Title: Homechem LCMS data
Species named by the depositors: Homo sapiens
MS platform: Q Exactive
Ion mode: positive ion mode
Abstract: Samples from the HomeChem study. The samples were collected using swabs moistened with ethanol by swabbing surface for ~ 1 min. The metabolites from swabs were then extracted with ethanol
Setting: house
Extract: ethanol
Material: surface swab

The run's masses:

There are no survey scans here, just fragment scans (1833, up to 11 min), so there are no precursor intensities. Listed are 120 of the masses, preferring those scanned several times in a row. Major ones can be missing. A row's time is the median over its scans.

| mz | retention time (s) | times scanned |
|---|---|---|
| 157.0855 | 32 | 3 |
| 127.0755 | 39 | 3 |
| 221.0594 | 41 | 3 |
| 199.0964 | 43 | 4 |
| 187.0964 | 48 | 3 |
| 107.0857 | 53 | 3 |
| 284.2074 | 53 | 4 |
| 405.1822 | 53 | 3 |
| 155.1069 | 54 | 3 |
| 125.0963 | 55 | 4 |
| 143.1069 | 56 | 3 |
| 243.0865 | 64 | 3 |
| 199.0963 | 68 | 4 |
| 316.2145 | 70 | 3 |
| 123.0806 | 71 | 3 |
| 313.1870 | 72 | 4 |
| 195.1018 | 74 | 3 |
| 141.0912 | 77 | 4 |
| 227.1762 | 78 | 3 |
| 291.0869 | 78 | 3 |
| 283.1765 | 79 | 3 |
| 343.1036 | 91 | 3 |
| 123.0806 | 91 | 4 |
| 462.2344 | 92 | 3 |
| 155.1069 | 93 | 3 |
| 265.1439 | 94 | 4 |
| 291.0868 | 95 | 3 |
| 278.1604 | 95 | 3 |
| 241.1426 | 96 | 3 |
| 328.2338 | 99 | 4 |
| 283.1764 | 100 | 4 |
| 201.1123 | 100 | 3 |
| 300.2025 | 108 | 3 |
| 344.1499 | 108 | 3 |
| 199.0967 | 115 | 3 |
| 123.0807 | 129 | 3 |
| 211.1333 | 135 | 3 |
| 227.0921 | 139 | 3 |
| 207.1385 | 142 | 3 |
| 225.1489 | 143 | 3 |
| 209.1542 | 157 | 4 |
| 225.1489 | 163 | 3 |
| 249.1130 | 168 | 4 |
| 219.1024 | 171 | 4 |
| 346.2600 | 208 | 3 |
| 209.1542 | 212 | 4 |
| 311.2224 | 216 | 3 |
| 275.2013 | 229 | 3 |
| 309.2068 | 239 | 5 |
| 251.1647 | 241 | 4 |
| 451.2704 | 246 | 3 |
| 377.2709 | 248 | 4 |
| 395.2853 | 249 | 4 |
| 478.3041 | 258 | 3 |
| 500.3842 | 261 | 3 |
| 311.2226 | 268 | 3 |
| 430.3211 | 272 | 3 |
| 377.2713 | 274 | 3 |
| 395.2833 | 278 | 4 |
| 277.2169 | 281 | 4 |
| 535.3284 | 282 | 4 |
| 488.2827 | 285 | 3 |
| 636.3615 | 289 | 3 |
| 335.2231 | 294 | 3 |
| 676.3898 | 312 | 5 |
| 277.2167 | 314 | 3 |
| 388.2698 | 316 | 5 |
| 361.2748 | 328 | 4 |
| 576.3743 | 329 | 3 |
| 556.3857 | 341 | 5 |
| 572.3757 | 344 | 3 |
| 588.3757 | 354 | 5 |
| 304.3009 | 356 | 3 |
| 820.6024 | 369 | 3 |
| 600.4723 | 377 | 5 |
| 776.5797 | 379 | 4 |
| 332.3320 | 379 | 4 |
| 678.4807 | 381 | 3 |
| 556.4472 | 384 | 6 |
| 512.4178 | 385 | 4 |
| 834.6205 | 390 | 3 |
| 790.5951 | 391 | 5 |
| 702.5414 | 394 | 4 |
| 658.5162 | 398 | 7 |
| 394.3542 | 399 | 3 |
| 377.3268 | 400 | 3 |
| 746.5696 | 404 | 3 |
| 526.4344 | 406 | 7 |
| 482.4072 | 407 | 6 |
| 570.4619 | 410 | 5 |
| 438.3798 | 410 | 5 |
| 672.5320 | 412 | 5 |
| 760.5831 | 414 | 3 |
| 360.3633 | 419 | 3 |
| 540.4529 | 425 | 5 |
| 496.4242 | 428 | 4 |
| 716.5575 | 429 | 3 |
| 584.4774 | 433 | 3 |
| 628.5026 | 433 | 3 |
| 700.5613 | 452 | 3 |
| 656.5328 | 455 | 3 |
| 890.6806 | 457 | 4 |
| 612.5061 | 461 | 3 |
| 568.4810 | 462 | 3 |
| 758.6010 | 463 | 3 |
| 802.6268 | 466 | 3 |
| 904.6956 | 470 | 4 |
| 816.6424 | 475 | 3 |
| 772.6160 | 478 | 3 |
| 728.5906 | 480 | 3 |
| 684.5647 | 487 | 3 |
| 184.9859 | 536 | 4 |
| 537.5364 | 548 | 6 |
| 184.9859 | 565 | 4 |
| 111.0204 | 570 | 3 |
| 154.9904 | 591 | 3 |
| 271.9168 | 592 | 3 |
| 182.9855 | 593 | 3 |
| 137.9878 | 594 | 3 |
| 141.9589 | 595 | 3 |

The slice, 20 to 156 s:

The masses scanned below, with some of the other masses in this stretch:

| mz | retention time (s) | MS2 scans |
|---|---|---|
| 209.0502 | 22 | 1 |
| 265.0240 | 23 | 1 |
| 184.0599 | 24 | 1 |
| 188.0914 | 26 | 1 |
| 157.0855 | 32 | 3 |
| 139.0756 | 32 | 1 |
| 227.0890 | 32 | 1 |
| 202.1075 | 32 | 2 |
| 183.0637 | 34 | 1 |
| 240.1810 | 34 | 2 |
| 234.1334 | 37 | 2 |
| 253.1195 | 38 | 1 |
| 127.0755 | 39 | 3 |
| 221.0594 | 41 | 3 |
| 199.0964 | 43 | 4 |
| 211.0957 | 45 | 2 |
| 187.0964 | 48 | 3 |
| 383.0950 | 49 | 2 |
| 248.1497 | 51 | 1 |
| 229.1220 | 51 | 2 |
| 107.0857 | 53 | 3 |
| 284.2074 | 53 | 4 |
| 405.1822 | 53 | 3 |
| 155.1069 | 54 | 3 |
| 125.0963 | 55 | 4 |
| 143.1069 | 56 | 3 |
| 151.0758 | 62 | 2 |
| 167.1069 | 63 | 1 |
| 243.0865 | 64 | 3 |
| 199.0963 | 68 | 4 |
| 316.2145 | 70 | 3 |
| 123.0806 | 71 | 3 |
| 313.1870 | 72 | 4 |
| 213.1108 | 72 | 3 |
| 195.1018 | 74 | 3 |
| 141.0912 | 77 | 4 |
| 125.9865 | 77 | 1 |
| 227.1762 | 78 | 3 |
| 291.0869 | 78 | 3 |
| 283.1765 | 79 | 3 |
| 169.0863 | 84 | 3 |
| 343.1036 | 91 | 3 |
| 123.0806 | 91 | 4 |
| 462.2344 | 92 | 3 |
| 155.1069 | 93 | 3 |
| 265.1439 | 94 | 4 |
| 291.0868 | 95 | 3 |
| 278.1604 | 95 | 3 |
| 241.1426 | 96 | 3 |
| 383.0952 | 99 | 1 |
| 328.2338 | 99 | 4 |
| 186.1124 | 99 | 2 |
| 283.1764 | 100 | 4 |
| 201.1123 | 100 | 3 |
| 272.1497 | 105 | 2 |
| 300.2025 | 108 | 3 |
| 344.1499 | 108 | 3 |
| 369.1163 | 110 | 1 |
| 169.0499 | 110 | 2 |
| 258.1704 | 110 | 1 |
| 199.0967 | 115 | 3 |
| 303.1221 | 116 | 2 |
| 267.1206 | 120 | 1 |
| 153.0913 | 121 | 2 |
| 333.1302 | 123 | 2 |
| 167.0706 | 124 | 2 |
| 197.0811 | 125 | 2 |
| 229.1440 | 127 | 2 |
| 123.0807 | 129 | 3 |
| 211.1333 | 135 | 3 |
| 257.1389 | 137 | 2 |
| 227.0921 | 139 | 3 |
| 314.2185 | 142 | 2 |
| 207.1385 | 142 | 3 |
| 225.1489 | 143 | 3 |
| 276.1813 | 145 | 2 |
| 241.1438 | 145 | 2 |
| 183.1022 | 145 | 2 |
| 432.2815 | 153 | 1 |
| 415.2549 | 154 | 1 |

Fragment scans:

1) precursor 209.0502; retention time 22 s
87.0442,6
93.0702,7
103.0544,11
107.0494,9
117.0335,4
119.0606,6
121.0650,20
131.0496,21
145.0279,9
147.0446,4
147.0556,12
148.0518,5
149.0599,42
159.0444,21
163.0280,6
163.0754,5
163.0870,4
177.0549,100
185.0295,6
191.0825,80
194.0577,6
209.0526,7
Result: Small ions: 119.0606 C7H7N2+.

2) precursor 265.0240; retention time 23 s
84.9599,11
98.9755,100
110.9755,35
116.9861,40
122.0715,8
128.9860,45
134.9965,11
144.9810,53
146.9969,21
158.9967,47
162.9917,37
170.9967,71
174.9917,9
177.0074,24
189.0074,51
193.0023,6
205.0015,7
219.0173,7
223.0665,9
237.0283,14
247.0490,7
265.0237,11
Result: Probably not a sample metabolite as such: calcium adduct ion, CaC7H13O8+. Confidence 0.97.

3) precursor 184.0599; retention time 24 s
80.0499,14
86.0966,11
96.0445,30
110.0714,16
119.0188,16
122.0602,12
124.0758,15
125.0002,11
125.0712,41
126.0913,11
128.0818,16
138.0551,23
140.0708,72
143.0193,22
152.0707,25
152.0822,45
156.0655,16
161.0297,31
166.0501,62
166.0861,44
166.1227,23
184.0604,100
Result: Losses from the precursor: H2O to 166.0501, CO to 156.0655, CO2 to 140.0708, CH2O2 to 138.0551. Small ions: 152.0707 C8H10NO2+, 140.0708 C7H10NO2+, 138.0551 C7H8NO2+, 124.0758 C7H10NO+, 122.0602 C7H8NO+, 110.0714 C5H8N3+, 96.0445 C5H6NO+, 80.0499 C5H6N+.

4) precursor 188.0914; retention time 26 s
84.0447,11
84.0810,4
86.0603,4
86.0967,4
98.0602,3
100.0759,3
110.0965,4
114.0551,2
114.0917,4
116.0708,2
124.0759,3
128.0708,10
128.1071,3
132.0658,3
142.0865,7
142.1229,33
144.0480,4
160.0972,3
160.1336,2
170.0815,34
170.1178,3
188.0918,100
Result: Ion formula probably C8H14NO4+. Confidence 0.79.
Assigned peaks: 84.0447 C4H6NO+ (C4H8O3 lost); 84.0810 C5H10N+ (C3H4O4 lost); 86.0603 C4H8NO+ (C4H6O3 lost); 86.0967 C5H12N+ (C3H2O4 lost); 98.0602 C5H8NO+ (C3H6O3 lost); 100.0759 C5H10NO+ (C3H4O3 lost); 110.0965 C7H12N+ (CH2O4 lost); 114.0551 C5H8NO2+ (C3H6O2 lost); 114.0917 C6H12NO+ (C2H2O3 lost); 116.0708 C5H10NO2+ (C3H4O2 lost); 124.0759 C7H10NO+ (CH2O2 + H2O lost); 128.0708 C6H10NO2+ (C2H4O2 lost); 132.0658 C5H10NO3+ (C3H4O lost); 142.0865 C7H12NO2+ (CH2O2 lost); 160.0972 C7H14NO3+ (CO lost); 170.0815 C8H12NO3+ (H2O lost); 188.0918 precursor

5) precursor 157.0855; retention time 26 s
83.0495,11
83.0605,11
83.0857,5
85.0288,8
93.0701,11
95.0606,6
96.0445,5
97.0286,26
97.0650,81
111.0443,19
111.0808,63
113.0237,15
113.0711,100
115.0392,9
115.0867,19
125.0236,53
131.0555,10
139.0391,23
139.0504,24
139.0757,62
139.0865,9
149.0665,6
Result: Ion formula probably C8H13O3+. A better scan would help confirm this. Confidence 0.86.
Assigned peaks: 83.0495 C5H7O+ (C3H6O2 lost); 83.0857 C6H11+ (C2H2O3 lost); 85.0288 C4H5O2+ (C4H8O lost); 93.0701 C7H9+ (CH2O2 + H2O lost); 97.0286 C5H5O2+ (C3H8O lost); 97.0650 C6H9O+ (C2H4O2 lost); 111.0443 C6H7O2+ (C2H6O lost); 111.0808 C7H11O+ (CH2O2 lost); 113.0237 C5H5O3+ (C3H8 lost); 115.0392 C5H7O3+ (C3H6 lost); 139.0757 C8H11O2+ (H2O lost)

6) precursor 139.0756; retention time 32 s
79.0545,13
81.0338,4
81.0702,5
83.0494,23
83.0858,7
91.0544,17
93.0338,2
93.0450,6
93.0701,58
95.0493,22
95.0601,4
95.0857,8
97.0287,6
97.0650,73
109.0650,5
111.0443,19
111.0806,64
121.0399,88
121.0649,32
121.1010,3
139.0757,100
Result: The ion is C8H11O2+. Confidence 1.00.
Assigned peaks: 79.0545 C6H7+ (C2H4O2 lost); 81.0338 C5H5O+ (C3H6O lost); 81.0702 C6H9+ (C2H2O2 lost); 83.0494 C5H7O+ (C3H4O lost); 83.0858 C6H11+ (C2O2 lost); 91.0544 C7H7+ (CH4O2 lost); 93.0701 C7H9+ (CH2O2 lost); 95.0493 C6H7O+ (C2H4O lost); 95.0857 C7H11+ (CO2 lost); 97.0287 C5H5O2+ (C3H6 lost); 97.0650 C6H9O+ (C2H2O lost); 109.0650 C7H9O+ (CH2O lost); 111.0443 C6H7O2+ (C2H4 lost); 111.0806 C7H11O+ (CO lost); 121.0649 C8H9O+ (H2O lost); 139.0757 precursor

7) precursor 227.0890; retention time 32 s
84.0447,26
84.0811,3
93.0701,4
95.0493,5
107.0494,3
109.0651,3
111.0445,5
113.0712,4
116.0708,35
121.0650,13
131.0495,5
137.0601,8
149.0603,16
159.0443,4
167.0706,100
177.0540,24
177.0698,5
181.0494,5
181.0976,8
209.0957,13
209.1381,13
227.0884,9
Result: Ion formula probably C9H16NaO5+. Confidence 0.56.
Assigned peaks: 93.0701 C7H9+; 95.0493 C6H7O+; 111.0445 C6H7O2+; 121.0650 C8H9O+; 131.0495 C9H7O+; 137.0601 C8H9O2+; 149.0603 C9H9O2+; 167.0706 C9H11O3+; 227.0884 precursor

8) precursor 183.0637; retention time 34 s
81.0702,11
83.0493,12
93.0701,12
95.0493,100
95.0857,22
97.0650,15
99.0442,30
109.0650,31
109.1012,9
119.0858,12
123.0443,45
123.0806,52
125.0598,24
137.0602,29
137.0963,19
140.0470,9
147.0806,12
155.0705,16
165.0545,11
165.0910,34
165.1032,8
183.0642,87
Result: Small ions: 155.0705 C8H11O3+, 137.0602 C8H9O2+, 125.0598 C7H9O2+, 123.0806 C8H11O+, 123.0443 C7H7O2+, 109.0650 C7H9O+, 99.0442 C5H7O2+, 97.0650 C6H9O+, 95.0857 C7H11+, 95.0493 C6H7O+, 93.0701 C7H9+, 83.0493 C5H7O+, 81.0702 C6H9+.

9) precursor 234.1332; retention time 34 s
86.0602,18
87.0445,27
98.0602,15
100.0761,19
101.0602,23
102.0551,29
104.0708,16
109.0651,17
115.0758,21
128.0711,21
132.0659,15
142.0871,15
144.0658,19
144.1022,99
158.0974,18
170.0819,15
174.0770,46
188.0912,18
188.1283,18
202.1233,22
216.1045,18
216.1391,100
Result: C10H20NO5+; most likely C10H19NO5 as [M+H]+. No structure assigned. A better scan would help confirm this. Confidence 0.72.
Assigned peaks: 86.0602 C4H8NO+ (C6H12O4 lost); 87.0445 C4H7O2+ (C6H13NO3 lost); 98.0602 C5H8NO+ (C5H12O4 lost); 100.0761 C5H10NO+ (C5H10O4 lost); 101.0602 C5H9O2+ (C5H11NO3 lost); 102.0551 C4H8NO2+ (C6H12O3 lost); 104.0708 C4H10NO2+ (C6H10O3 lost); 109.0651 C7H9O+; 115.0758 C6H11O2+ (C4H9NO3 lost); 128.0711 C6H10NO2+ (C4H10O3 lost); 132.0659 C5H10NO3+ (C5H10O2 lost); 142.0871 C7H12NO2+ (C3H8O3 lost); 144.0658 C6H10NO3+ (C4H10O2 lost); 144.1022 C7H14NO2+ (C3H6O3 lost); 170.0819 C8H12NO3+; 174.0770 C7H12NO4+ (C3H8O lost); 188.0912 C8H14NO4+ (C2H6O lost); 188.1283 C9H18NO3+ (CH2O2 lost)
Ranked candidates for C10H19NO5 [M+H]+: Hopantenic acid, CC(C)(CO)C(O)C(=O)NCCCC(=O)O, p=0.08; CC(O)C(NC(=O)CCCCCO)C(=O)O (in silico), p=0.04; other, p=0.88

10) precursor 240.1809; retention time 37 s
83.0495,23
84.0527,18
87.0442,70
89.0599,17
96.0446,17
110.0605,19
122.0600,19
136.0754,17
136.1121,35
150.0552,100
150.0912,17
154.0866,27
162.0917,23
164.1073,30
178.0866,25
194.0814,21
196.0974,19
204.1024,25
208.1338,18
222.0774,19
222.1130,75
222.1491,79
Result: The ion is C10H26NO5+. A better scan would help confirm this.

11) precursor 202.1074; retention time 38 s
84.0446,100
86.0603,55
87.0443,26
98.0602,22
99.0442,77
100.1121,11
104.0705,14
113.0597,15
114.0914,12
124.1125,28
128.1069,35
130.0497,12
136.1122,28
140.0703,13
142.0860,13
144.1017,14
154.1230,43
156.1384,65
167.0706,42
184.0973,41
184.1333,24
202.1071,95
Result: Ion formula probably C9H16NO4+. Confidence 0.56.
Assigned peaks: 84.0446 C4H6NO+ (C5H10O3 lost); 86.0603 C4H8NO+ (C5H8O3 lost); 87.0443 C4H7O2+ (C5H9NO2 lost); 98.0602 C5H8NO+ (C4H8O3 lost); 99.0442 C5H7O2+ (C4H9NO2 lost); 100.1121 C6H14N+ (C3H2O4 lost); 104.0705 C4H10NO2+ (C5H6O2 lost); 113.0597 C6H9O2+ (C3H7NO2 lost); 114.0914 C6H12NO+ (C3H4O3 lost); 124.1125 C8H14N+ (CH2O4 lost); 128.1069 C7H14NO+ (C2H2O3 lost); 130.0497 C5H8NO3+ (C4H8O lost); 140.0703 C7H10NO2+ (C2H6O2 lost); 142.0860 C7H12NO2+ (C2H4O2 lost); 144.1017 C7H14NO2+ (C2H2O2 lost); 167.0706 C9H11O3+ (H2O + NH3 lost); 184.0973 C9H14NO3+ (H2O lost); 202.1071 precursor
Ranked candidates for C9H15NO4 [M+H]+: 4-(4-oxopentanoylamino)butanoic acid, CC(=O)CCC(=O)NCCCC(=O)O, p=0.38; other, p=0.62

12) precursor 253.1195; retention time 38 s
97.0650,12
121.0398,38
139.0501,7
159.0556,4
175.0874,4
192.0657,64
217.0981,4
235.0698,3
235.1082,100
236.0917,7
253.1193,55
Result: C12H17N2O4+; most likely C12H16N2O4 as [M+H]+. No structure assigned. A better scan would help confirm this. Confidence 0.83.
Assigned peaks: 97.0650 C6H9O+ (C6H8N2O3 lost); 121.0398 C6H5N2O+ (C6H12O3 lost); 139.0501 C6H7N2O2+ (C6H10O2 lost); 175.0874 C10H11N2O+ (C2H6O3 lost); 192.0657 C10H10NO3+ (C2H7NO lost); 217.0981 C12H13N2O2+ (2 H2O lost); 235.1082 C12H15N2O3+ (H2O lost); 236.0917 C12H14NO4+ (NH3 lost); 253.1193 precursor

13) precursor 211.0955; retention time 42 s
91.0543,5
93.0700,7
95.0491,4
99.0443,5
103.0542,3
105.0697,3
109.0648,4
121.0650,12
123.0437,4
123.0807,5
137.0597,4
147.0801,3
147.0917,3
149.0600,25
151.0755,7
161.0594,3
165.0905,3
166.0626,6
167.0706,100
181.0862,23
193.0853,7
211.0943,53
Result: Ion formula probably C9H16NaO4+. The call may need more than this one scan.

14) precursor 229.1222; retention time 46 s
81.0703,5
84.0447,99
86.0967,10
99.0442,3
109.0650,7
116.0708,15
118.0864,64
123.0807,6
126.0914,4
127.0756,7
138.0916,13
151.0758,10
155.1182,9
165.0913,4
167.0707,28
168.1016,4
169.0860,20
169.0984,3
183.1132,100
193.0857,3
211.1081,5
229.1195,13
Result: Losses from the precursor: C6H6 to 151.0758. Small ions: 151.0758 C9H11O2+, 123.0807 C8H11O+, 109.0650 C7H9O+, 86.0967 C5H12N+, 81.0703 C6H9+.

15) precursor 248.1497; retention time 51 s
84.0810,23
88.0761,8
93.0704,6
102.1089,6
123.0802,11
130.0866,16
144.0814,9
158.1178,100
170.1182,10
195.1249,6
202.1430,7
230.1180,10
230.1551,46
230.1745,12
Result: Ion formula probably C11H22NO5+. A better scan would help confirm this. Confidence 0.80.
Assigned peaks: 84.0810 C5H10N+ (C6H12O5 lost); 88.0761 C4H10NO+ (C7H12O4 lost); 93.0704 C7H9+; 123.0802 C8H11O+; 130.0866 C6H12NO2+ (C5H10O3 lost); 144.0814 C10H10N+; 158.1178 C8H16NO2+ (C3H6O3 lost); 170.1182 C9H16NO2+ (C2H6O3 lost)

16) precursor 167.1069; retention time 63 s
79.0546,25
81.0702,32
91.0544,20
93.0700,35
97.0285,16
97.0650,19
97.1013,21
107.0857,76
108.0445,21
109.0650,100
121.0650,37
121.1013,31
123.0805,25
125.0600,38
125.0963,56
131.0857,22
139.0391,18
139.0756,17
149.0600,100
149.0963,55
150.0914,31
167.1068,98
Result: C10H15O2+; most likely C10H14O2 as [M+H]+. No structure assigned. Confidence 0.84.
Assigned peaks: 79.0546 C6H7+ (C4H8O2 lost); 81.0702 C6H9+ (C4H6O2 lost); 91.0544 C7H7+ (C3H8O2 lost); 93.0700 C7H9+ (C3H6O2 lost); 97.0285 C5H5O2+ (C5H10 lost); 97.0650 C6H9O+ (C4H6O lost); 97.1013 C7H13+ (C3H2O2 lost); 107.0857 C8H11+ (C2H4O2 lost); 109.0650 C7H9O+ (C3H6O lost); 121.0650 C8H9O+ (C2H6O lost); 121.1013 C9H13+ (CH2O2 lost); 123.0805 C8H11O+ (C2H4O lost); 125.0600 C7H9O2+ (C3H6 lost); 125.0963 C8H13O+ (C2H2O lost); 131.0857 C10H11+ (2 H2O lost); 139.0756 C8H11O2+ (C2H4 lost); 149.0963 C10H13O+ (H2O lost); 167.1068 precursor

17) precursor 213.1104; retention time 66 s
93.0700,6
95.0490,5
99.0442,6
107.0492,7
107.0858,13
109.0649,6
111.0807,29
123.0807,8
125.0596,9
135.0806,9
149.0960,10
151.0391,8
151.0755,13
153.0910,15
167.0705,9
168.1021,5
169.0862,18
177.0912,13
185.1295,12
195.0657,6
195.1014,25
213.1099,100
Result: C9H18NaO4+; most likely C9H18O4 as [M+Na]+. No structure assigned. A better scan would help confirm this. Confidence 0.74.
Assigned peaks: 93.0700 C7H9+; 95.0490 C6H7O+; 99.0442 C5H7O2+; 107.0492 C7H7O+; 107.0858 C8H11+; 109.0649 C7H9O+; 111.0807 C7H11O+; 123.0807 C8H11O+; 125.0596 C7H9O2+; 135.0806 C9H11O+; 153.0910 C9H13O2+; 213.1099 precursor

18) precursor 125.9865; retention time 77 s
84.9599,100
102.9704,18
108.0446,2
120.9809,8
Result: Probably not a sample metabolite as such: calcium adduct ion, CaC3H4NO2+. Confidence 0.65.

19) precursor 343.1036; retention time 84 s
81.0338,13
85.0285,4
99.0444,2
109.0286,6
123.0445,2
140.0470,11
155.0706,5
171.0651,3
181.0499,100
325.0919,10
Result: [M+H-H2O]+ of C15H20O10; a weak lead is COc1cc(C(=O)OCC2OC(O)C(O)C(O)C2O)cc(OC)c1O or something close to it. Confidence 0.59. Likely class: Tannins.
Assigned peaks: 81.0338 C5H5O+; 85.0285 C4H5O2+; 109.0286 C6H5O2+; 140.0470 C7H8O3+•; 155.0706 C8H11O3+ (C7H8O6 lost); 181.0499 C9H9O4+ (C6H10O5 lost); 325.0919 C15H17O8+ (H2O lost)

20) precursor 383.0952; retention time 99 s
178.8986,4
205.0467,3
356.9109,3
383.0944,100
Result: Ion formula probably C15H20NaO10+. A better scan would help confirm this.

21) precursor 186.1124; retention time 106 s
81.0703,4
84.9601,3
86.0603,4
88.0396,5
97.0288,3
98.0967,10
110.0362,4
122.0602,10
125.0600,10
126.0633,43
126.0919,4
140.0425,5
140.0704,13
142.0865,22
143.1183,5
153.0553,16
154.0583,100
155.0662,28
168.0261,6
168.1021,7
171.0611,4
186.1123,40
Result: Ion formula probably C9H16NO3+. A better scan would help confirm this. Some main peaks are unassigned, so the spectrum may be mixed.

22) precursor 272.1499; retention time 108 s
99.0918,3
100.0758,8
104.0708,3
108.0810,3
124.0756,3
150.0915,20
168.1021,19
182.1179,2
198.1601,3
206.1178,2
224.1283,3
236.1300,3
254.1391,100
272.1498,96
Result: Tentatively CC1(C)CC(=O)C(C=NC(CO)(CO)CO)=C(O)C1 (C13H21NO5, [M+H]+). Confidence 0.55.
Assigned peaks: 100.0758 C5H10NO+ (C8H12O4 lost); 150.0915 C9H12NO+ (C4H10O4 lost); 168.1021 C9H14NO2+ (C4H8O3 lost); 254.1391 C13H20NO4+ (H2O lost); 272.1498 precursor
Ranked candidates for C13H21NO5 [M+H]+: CC1(C)CC(=O)C(C=NC(CO)(CO)CO)=C(O)C1, p=0.55; other, p=0.45

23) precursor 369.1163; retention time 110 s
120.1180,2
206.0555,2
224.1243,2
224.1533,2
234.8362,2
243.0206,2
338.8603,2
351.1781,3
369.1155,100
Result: Ion formula probably C15H22NaO9+. A better scan would help confirm this.

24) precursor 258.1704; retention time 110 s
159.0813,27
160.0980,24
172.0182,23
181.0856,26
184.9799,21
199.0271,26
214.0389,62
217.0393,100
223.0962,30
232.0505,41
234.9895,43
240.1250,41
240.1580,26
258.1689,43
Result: The ion is C13H24NO4+. A better scan would help confirm this.

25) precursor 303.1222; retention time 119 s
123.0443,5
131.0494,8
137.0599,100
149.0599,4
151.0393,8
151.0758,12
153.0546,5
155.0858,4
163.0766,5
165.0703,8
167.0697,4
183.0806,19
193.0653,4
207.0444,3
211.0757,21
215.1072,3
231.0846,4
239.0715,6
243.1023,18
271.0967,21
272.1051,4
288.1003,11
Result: Ion formula probably C17H19O5+. A better scan would help confirm this. Confidence 0.72.
Assigned peaks: 123.0443 C7H7O2+ (C10H12O3 lost); 131.0494 C9H7O+ (C8H12O4 lost); 137.0599 C8H9O2+ (C9H10O3 lost); 149.0599 C9H9O2+ (C8H10O3 lost); 151.0393 C8H7O3+ (C9H12O2 lost); 151.0758 C9H11O2+ (C8H8O3 lost); 153.0546 C8H9O3+ (C9H10O2 lost); 163.0766 C10H11O2+ (C7H8O3 lost); 165.0703 C13H9+ (C4H10O5 lost); 167.0697 C9H11O3+ (C8H8O2 lost); 183.0806 C13H11O+ (C4H8O4 lost); 211.0757 C14H11O2+ (C3H8O3 lost); 239.0715 C15H11O3+; 243.1023 C15H15O3+ (C2H4O2 lost); 271.0967 C16H15O4+ (CH4O lost); 288.1003 C16H16O5+•

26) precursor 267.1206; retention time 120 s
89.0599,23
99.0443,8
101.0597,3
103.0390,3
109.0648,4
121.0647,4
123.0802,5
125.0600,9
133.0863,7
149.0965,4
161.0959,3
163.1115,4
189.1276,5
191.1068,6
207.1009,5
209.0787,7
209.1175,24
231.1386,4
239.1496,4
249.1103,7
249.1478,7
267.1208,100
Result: C12H20NaO5+; most likely C12H20O5 as [M+Na]+. No structure assigned. Confidence 0.80.
Assigned peaks: 89.0599 C4H9O2+ (C8H11NaO3 lost); 99.0443 C5H7O2+ (C7H13NaO3 lost); 101.0597 C5H9O2+ (C7H11NaO3 lost); 103.0390 C4H7O3+ (C8H13NaO2 lost); 109.0648 C7H9O+ (C5H11NaO4 lost); 121.0647 C8H9O+; 123.0802 C8H11O+ (C4H9NaO4 lost); 125.0600 C7H9O2+ (C5H11NaO3 lost); 133.0863 C6H13O3+ (C6H7NaO2 lost); 149.0965 C10H13O+; 161.0959 C11H13O+; 163.1115 C11H15O+; 191.1068 C12H15O2+; 209.0787 C9H14NaO4+ (C3H6O lost); 209.1175 C12H17O3+; 249.1103 C12H18NaO4+ (H2O lost); 267.1208 precursor

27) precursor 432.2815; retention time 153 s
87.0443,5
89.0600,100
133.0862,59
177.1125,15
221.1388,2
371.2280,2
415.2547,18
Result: Likely Nonaethylene glycol, OCCOCCOCCOCCOCCOCCOCCOCCOCCO (C18H38O10, [M+NH4]+). Confidence 0.88.
Assigned peaks: 87.0443 C4H7O2+; 89.0600 C4H9O2+ from *CCOCCO; 133.0862 C6H13O3+ from *CCOCCOCCO; 177.1125 C8H17O4+ from *CCOCCOCCOCCO; 415.2547 C18H39O10+ (NH3 lost)
Ranked candidates for C18H38O10 [M+NH4]+: Nonaethylene glycol, OCCOCCOCCOCCOCCOCCOCCOCCOCCO, p=0.88; other, p=0.12

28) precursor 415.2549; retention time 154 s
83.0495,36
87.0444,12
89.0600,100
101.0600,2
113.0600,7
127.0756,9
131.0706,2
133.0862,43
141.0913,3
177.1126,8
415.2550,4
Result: Appears at about the same time as scan 27, and together they fit one molecule, C18H38O10, as [M+NH4]+ there and [M+H]+ here. So this ion is probably C18H39O10+.
Assigned peaks: 83.0495 C5H7O+; 87.0444 C4H7O2+; 89.0600 C4H9O2+; 113.0600 C6H9O2+; 127.0756 C7H11O2+; 133.0862 C6H13O3+; 177.1126 C8H17O4+; 415.2550 precursor

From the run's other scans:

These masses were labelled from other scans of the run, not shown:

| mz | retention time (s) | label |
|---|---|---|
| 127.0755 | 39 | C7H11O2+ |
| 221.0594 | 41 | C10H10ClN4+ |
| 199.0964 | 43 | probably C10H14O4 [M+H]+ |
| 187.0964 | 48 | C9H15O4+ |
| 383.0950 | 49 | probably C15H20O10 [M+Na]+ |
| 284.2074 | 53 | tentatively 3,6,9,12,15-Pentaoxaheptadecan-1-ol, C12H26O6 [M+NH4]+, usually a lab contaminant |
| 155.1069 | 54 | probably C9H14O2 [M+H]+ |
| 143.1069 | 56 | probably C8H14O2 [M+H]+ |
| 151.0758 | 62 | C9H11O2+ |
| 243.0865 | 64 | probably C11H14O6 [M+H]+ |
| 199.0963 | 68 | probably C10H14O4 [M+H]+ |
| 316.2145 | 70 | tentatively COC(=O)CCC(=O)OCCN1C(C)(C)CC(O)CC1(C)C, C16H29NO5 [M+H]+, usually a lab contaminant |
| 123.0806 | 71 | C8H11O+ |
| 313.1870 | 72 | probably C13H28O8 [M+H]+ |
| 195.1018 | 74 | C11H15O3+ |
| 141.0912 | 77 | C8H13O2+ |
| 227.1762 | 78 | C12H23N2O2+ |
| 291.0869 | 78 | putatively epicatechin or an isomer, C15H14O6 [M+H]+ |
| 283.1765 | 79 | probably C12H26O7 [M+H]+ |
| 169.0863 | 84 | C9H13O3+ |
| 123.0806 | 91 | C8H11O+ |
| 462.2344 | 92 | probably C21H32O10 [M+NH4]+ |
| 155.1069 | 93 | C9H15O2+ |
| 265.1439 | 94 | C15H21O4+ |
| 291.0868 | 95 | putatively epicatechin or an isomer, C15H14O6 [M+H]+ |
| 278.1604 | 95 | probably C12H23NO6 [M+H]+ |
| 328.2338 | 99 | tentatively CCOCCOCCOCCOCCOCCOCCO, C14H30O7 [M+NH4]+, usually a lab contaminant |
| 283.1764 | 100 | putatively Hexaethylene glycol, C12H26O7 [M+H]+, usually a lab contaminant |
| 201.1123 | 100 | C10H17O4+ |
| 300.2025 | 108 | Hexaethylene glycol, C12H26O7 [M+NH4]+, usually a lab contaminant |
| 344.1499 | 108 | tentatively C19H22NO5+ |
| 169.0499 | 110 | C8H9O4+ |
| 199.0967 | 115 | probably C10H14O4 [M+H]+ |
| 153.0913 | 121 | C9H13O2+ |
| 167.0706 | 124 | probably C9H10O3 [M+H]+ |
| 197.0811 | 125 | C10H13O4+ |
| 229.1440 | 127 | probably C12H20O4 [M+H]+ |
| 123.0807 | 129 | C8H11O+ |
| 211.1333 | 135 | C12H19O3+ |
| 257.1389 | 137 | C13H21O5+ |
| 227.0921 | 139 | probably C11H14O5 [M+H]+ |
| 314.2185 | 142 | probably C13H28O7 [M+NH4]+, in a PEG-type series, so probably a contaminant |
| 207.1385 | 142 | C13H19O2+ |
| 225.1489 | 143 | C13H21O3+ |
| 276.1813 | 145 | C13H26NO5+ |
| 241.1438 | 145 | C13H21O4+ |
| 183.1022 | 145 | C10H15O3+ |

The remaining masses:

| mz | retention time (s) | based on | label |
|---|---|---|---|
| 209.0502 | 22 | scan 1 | unassigned |
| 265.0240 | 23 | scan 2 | probably a calcium adduct ion |
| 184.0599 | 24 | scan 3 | unassigned |
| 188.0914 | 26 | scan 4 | tentatively C8H14NO4+ |
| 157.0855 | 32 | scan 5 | tentatively C8H13O3+ |
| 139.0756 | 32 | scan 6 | C8H11O2+ |
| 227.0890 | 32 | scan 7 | tentatively C9H16NaO5+ |
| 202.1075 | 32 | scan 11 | tentatively C9H16NO4+ |
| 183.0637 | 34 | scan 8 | unassigned |
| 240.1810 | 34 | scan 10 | probably C10H26NO5+ |
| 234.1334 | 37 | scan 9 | probably C10H19NO5 [M+H]+ |
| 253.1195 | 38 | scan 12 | probably C12H16N2O4 [M+H]+ |
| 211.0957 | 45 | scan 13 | tentatively C9H16NaO4+ |
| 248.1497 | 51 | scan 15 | tentatively C11H22NO5+ |
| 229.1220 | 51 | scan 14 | unassigned |
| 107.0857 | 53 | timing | probably [M+H-2H2O]+ of the molecule that gives 143.1069 (C8H14O2) |
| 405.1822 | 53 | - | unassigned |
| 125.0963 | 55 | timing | probably [M+H-H2O]+ of the molecule that gives 143.1069 (C8H14O2) |
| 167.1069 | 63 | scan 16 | probably C10H14O2 [M+H]+ |
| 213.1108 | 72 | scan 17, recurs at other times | probably C9H18O4 [M+Na]+ (perhaps background, or a peak's tail) |
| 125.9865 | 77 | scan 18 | probably a calcium adduct ion |
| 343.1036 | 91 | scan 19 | tentatively COc1cc(C(=O)OCC2OC(O)C(O)C(O)C2O)cc(OC)c1O or an isomer, C15H20O10 [M+H-H2O]+ |
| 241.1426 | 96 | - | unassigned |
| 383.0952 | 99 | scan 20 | tentatively C15H20NaO10+ |
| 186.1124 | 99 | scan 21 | tentatively C9H16NO3+ (the spectrum may be mixed) |
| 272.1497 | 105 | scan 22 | tentatively CC1(C)CC(=O)C(C=NC(CO)(CO)CO)=C(O)C1, C13H21NO5 [M+H]+ |
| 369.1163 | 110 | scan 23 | tentatively C15H22NaO9+ |
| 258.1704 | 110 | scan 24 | probably C13H24NO4+ |
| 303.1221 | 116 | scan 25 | tentatively C17H19O5+ |
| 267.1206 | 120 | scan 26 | probably C12H20O5 [M+Na]+ |
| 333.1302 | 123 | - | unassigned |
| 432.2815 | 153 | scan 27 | likely Nonaethylene glycol, C18H38O10 [M+NH4]+, usually a lab contaminant |
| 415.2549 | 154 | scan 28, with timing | probably [M+H]+ of the molecule that gives 432.2815 (likely Nonaethylene glycol), usually a lab contaminant |

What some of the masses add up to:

- At 56 s, 3 masses probably come from one molecule, C8H14O2: 143.1069 [M+H]+, 125.0963 [M+H-H2O]+ and 107.0857 [M+H-2H2O]+.
- At 153 s, 2 masses probably come from one molecule, likely Nonaethylene glycol (C18H38O10), usually a lab contaminant: 432.2815 [M+NH4]+ and 415.2549 [M+H]+.